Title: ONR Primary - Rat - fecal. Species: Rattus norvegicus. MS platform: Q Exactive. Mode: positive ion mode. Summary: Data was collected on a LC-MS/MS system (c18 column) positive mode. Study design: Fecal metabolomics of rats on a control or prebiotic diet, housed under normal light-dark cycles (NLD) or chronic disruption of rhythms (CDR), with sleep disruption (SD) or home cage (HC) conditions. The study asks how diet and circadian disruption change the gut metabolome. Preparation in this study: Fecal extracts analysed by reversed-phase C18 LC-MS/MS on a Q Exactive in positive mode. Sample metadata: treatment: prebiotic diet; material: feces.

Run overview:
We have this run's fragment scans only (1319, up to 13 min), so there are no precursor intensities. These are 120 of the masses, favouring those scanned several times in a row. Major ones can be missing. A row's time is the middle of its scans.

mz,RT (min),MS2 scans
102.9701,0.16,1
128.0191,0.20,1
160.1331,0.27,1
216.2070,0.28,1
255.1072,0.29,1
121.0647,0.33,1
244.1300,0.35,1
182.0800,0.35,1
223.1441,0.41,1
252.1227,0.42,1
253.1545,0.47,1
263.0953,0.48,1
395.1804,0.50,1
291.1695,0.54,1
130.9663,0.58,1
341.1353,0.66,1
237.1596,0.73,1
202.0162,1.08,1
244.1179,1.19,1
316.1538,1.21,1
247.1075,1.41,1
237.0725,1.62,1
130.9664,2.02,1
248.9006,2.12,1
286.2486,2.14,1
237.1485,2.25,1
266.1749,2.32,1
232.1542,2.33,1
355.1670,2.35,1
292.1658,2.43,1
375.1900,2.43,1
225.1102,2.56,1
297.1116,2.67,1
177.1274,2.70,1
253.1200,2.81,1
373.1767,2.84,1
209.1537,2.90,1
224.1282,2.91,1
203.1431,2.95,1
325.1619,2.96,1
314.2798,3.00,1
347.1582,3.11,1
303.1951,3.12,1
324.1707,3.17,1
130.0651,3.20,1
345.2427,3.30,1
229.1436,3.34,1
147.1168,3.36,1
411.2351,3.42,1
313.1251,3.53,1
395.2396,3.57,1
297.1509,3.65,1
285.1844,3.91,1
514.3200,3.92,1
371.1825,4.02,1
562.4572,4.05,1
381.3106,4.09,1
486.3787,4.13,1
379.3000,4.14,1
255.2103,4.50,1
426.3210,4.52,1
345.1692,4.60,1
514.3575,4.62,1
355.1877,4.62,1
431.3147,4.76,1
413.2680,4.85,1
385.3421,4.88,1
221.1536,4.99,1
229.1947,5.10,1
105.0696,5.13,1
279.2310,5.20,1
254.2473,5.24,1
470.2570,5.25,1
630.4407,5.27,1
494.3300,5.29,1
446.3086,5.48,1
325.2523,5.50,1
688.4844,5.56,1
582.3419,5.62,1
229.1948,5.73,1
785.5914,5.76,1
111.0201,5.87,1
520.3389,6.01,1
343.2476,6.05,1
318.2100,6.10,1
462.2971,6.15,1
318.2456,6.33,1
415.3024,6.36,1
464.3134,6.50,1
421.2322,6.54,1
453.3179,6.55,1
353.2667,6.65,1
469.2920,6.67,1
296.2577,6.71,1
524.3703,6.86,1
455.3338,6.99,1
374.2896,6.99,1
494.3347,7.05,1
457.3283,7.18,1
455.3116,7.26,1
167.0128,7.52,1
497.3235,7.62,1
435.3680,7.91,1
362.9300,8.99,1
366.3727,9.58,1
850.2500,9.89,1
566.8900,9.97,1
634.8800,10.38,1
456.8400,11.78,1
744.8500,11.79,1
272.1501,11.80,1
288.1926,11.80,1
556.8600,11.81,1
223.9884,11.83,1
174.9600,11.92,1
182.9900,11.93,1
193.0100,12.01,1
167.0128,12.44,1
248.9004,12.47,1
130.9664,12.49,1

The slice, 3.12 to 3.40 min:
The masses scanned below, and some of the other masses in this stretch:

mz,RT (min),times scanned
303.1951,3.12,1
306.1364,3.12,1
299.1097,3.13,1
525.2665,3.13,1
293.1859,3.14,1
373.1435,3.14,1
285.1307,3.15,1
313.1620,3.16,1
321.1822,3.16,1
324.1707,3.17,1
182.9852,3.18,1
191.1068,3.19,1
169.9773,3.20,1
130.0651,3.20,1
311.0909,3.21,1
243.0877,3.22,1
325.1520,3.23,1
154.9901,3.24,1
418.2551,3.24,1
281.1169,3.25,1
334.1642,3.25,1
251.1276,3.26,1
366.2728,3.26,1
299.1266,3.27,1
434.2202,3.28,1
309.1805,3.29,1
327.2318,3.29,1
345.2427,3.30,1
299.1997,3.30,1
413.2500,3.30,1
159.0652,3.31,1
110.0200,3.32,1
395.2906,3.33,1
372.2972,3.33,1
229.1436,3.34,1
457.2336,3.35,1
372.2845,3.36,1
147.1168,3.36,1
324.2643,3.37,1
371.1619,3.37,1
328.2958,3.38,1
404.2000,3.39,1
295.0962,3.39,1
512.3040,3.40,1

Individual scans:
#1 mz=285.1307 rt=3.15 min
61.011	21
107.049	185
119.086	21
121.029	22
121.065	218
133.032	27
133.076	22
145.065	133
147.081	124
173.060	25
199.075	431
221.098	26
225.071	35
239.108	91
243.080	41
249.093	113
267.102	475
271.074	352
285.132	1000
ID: Likely calcium adduct ion: CaC12H25N2OS+. Estimated probability 0.51.

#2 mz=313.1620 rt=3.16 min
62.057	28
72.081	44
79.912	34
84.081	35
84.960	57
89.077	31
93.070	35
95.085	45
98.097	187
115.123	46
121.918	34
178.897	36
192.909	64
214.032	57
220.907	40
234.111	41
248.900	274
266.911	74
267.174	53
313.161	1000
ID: Low-mass fragments fit 115.123 C6H15N2+, 98.097 C6H12N+, 95.085 C7H11+, 93.070 C7H9+, 84.081 C5H10N+, 72.081 C4H10N+.

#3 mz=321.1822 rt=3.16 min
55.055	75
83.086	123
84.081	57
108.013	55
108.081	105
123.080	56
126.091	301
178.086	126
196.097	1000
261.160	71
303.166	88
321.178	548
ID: Low-mass fragments fit 108.081 C7H10N+, 84.081 C5H10N+, 83.086 C6H11+, 55.055 C4H7+.

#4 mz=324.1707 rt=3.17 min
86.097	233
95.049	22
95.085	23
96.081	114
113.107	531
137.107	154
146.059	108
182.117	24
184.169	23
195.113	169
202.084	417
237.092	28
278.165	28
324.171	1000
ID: Best ion formula, uncertain: C19H22N3O2+. This scan alone may not settle the call. Estimated probability 0.81.
Fragment ions:
86.097 = C5H12N+
95.049 = C6H7O+
95.085 = C7H11+
96.081 = C6H10N+
113.107 = C6H13N2+
137.107 = C8H13N2+
182.117 = C10H16NO2+
195.113 = C10H15N2O2+
237.092 = C16H13O2+
278.165 = C18H20N3+
324.171 = C19H22N3O2+ (precursor)
Chance of each structure for C19H21N3O2 [M+H]+:
CC(O)C(CCc1cccc2ccccc12)n1cnc(C(N)=O)c1 0.12
something else 0.88

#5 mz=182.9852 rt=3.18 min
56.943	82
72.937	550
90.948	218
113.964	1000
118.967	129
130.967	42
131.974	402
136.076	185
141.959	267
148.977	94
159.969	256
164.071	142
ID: Likely inorganic or metal-containing ion. Estimated probability 0.80.

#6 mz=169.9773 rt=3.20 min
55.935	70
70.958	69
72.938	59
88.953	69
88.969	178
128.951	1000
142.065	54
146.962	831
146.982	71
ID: Likely inorganic or metal-containing ion. Estimated probability 0.80.

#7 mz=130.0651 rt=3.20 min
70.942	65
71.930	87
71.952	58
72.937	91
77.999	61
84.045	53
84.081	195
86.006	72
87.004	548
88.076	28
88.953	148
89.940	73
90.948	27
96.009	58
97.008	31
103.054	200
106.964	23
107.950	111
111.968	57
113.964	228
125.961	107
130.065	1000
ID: Best ion formula, uncertain: C9H8N+. This ion alone may not settle the call. Much of the strong signal is not assigned to this ion.

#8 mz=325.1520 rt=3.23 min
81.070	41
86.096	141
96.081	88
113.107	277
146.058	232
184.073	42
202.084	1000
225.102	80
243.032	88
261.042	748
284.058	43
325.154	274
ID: Best ion formula, uncertain: C17H22N2NaO3+. This scan alone may not settle the call. Estimated probability 0.73.
Fragment ions:
81.070 = C6H9+
86.096 = C5H12N+
96.081 = C6H10N+
113.107 = C6H13N2+
146.058 = C7H9NNaO+
202.084 = C10H13NNaO2+
225.102 = C14H13N2O+
325.154 = C17H22N2NaO3+ (precursor)

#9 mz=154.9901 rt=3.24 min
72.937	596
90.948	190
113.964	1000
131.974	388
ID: Likely inorganic or metal-containing ion. Estimated probability 0.80.

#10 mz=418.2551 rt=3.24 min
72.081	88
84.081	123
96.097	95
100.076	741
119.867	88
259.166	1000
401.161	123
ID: Low-mass fragments fit 100.076 C5H10NO+, 84.081 C5H10N+, 72.081 C4H10N+. Ranked ion formulas (unconfirmed): C19H36N3O7+ 0.09.

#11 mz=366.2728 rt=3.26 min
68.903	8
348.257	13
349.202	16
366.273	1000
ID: Composition C18H37N3NaO3+; not identified further. This ion alone may not settle the call.

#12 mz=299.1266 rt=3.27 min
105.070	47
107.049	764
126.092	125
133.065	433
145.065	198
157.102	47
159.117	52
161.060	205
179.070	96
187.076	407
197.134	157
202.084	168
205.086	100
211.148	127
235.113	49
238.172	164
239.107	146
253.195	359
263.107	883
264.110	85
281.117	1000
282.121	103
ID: Tentatively Enterolactone, O=C1OCC(Cc2cccc(O)c2)C1Cc1cccc(O)c1 or a related isomer (C18H18O4, [M+H]+). Estimated probability 0.64.
Fragment ions:
105.070 = C8H9+
107.049 = C7H7O+
133.065 = C9H9O+
145.065 = C10H9O+
157.102 = C12H13+
159.117 = C12H15+
161.060 = C10H9O2+
179.070 = C10H11O3+
187.076 = C12H11O2+
205.086 = C12H13O3+
211.148 = C16H19+
235.113 = C17H15O+
239.107 = C16H15O2+
263.107 = C18H15O2+
281.117 = C18H17O3+
Chance of each structure for C18H18O4 [M+H]+:
Enterolactone, O=C1OCC(Cc2cccc(O)c2)C1Cc1cccc(O)c1 0.31
4,5-bis[(3-hydroxyphenyl)methyl]oxolan-3-one, O=C1COC(Cc2cccc(O)c2)C1Cc1cccc(O)c1 0.03
something else 0.66

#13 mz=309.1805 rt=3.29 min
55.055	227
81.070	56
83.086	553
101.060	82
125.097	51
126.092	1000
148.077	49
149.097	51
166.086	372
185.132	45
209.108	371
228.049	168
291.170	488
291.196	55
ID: Best ion formula, uncertain: C19H26NaO2+. This ion alone may not settle the call.

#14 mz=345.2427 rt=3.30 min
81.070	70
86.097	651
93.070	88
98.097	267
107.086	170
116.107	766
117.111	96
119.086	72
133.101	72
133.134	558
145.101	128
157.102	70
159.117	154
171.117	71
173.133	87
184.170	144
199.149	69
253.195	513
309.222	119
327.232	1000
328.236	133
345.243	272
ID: Mass differences fit H2O to 327.232, 2 H2O to 309.222. Low-mass fragments fit 173.133 C13H17+, 171.117 C13H15+, 159.117 C12H15+, 157.102 C12H13+, 145.101 C11H13+, 133.134 C6H17N2O+, 133.101 C10H13+, 119.086 C9H11+, 116.107 C6H14NO+, 107.086 C8H11+, 98.097 C6H12N+, 93.070 C7H9+, 86.097 C5H12N+, 81.070 C6H9+.

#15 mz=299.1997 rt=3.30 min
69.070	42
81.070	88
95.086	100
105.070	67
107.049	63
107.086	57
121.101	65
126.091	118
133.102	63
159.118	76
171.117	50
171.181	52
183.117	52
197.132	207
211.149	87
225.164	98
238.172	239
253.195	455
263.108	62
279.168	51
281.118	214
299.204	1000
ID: Mass differences fit CH2O2 to 253.195. Low-mass fragments fit 171.117 C13H15+, 159.118 C12H15+, 133.102 C10H13+, 121.101 C9H13+, 107.086 C8H11+, 107.049 C7H7O+, 105.070 C8H9+, 95.086 C7H11+, 81.070 C6H9+, 69.070 C5H9+.

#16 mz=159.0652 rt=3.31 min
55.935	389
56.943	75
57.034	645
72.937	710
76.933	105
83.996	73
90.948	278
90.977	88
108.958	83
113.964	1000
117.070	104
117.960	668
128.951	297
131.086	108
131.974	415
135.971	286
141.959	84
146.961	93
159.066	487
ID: Best ion formula, uncertain: C7H11O4+. This scan alone may not settle the call. Much of the strong signal is not assigned to this ion.

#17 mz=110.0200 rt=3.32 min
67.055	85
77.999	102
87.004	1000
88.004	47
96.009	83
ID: Likely inorganic or metal-containing ion. This scan alone may not settle the call. Estimated probability 0.90.

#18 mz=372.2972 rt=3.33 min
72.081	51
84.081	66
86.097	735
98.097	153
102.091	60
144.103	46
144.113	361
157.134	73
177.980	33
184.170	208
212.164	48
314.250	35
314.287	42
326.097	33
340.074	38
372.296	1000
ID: Low-mass fragments fit 157.134 C8H17N2O+, 144.113 C6H14N3O+, 144.103 C7H14NO2+, 102.091 C5H12NO+, 98.097 C6H12N+, 86.097 C5H12N+, 84.081 C5H10N+, 72.081 C4H10N+. Ranked ion formulas (unconfirmed): C18H38N5O3+ 0.08.

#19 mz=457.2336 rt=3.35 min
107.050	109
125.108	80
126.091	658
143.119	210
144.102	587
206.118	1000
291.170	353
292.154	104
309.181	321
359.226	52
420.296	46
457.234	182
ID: Best ion formula, uncertain: C25H33N2O6+. Estimated probability 0.50.
Fragment ions:
107.050 = C7H7O+
125.108 = C7H13N2+
126.091 = C7H12NO+
143.119 = C7H15N2O+
144.102 = C7H14NO2+
206.118 = C12H16NO2+
291.170 = C16H23N2O3+
292.154 = C16H22NO4+
309.181 = C16H25N2O4+
457.234 = C25H33N2O6+ (precursor)
Chance of each structure for C25H32N2O6 [M+H]+:
O=C(O)CCCN(CCCNC(=O)CCc1ccc(O)cc1)C(=O)CCc1ccc(O)cc1 (in silico) 0.12
something else 0.88

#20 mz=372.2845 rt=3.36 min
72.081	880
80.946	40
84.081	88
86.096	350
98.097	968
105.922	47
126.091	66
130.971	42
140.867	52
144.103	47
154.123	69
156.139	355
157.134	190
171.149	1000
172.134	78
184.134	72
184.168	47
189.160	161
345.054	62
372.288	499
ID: Ranked ion formulas (unconfirmed): C19H38N3O4+ 0.65. The first would be C19H37N3O4 as [M+H]+. If C19H38N3O4+: fragments: 189.160 C9H21N2O2+, 172.134 C9H18NO2+, 171.149 C9H19N2O+, 157.134 C8H17N2O+, 156.139 C9H18NO+, 154.123 C9H16NO+, 144.103 C7H14NO2+, 126.091 C7H12NO+, 98.097 C6H12N+, 86.096 C5H12N+, 84.081 C5H10N+, 72.081 C4H10N+.

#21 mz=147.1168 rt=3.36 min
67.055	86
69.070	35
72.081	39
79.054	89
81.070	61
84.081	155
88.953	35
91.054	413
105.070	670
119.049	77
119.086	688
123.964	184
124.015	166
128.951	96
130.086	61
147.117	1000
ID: Mass differences fit C2H4 to 119.086, C3H6 to 105.070, C4H8 to 91.054, C5H8 to 79.054. Low-mass fragments fit 119.086 C9H11+, 105.070 C8H9+, 91.054 C7H7+, 81.070 C6H9+, 79.054 C6H7+, 69.070 C5H9+, 67.055 C5H7+.

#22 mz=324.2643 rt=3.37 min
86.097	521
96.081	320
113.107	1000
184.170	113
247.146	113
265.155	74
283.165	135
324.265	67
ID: Best ion formula, uncertain: C18H34N3O2+. Estimated probability 0.73.
Fragment ions:
86.097 = C5H12N+
96.081 = C6H10N+
113.107 = C6H13N2+
184.170 = C11H22NO+
324.265 = C18H34N3O2+ (precursor)

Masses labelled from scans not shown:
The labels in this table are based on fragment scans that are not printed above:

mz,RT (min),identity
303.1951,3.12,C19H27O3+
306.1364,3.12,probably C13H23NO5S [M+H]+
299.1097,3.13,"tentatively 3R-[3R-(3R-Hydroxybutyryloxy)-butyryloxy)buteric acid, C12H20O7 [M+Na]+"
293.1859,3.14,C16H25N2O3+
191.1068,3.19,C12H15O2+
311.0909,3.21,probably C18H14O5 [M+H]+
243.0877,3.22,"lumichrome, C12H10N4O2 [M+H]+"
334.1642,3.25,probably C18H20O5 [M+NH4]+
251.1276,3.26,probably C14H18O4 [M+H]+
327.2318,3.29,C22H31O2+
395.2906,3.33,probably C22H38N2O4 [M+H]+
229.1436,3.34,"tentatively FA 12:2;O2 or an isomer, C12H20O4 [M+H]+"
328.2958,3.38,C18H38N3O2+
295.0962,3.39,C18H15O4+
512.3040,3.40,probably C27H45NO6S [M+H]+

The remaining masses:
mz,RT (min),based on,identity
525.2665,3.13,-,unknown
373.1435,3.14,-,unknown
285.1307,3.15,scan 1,probably a calcium adduct ion
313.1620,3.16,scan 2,unknown
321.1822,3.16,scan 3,unknown
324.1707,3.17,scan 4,tentatively C19H22N3O2+
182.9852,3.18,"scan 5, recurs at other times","probably an inorganic or metal-containing ion (perhaps background, or a peak's tail)"
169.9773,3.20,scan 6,probably an inorganic or metal-containing ion
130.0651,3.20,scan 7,tentatively C9H8N+ (the spectrum may be mixed)
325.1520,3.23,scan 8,tentatively C17H22N2NaO3+
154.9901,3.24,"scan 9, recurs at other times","probably an inorganic or metal-containing ion (perhaps background, or a peak's tail)"
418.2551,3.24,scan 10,unknown
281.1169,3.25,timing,probably [M+H-H2O]+ of the molecule that gives 299.1266 (tentatively Enterolactone or an isomer)
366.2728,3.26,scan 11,probably C18H37N3NaO3+
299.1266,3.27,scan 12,"tentatively Enterolactone or an isomer, C18H18O4 [M+H]+"
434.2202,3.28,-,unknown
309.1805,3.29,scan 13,tentatively C19H26NaO2+
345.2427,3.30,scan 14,unknown
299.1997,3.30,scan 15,unknown
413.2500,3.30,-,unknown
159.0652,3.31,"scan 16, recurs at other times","tentatively C7H11O4+ (the spectrum may be mixed) (perhaps background, or a peak's tail)"
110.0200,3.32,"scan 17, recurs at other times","probably an inorganic or metal-containing ion (perhaps background, or a peak's tail)"
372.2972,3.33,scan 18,unknown
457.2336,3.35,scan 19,tentatively C25H33N2O6+
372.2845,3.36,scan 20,unknown
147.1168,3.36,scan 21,unknown
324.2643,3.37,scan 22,tentatively C18H34N3O2+
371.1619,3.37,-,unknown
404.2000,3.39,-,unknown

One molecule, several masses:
- At 3.27 min, 2 masses probably come from one molecule, tentatively Enterolactone or an isomer (C18H18O4): 299.1266 [M+H]+ and 281.1169 [M+H-H2O]+.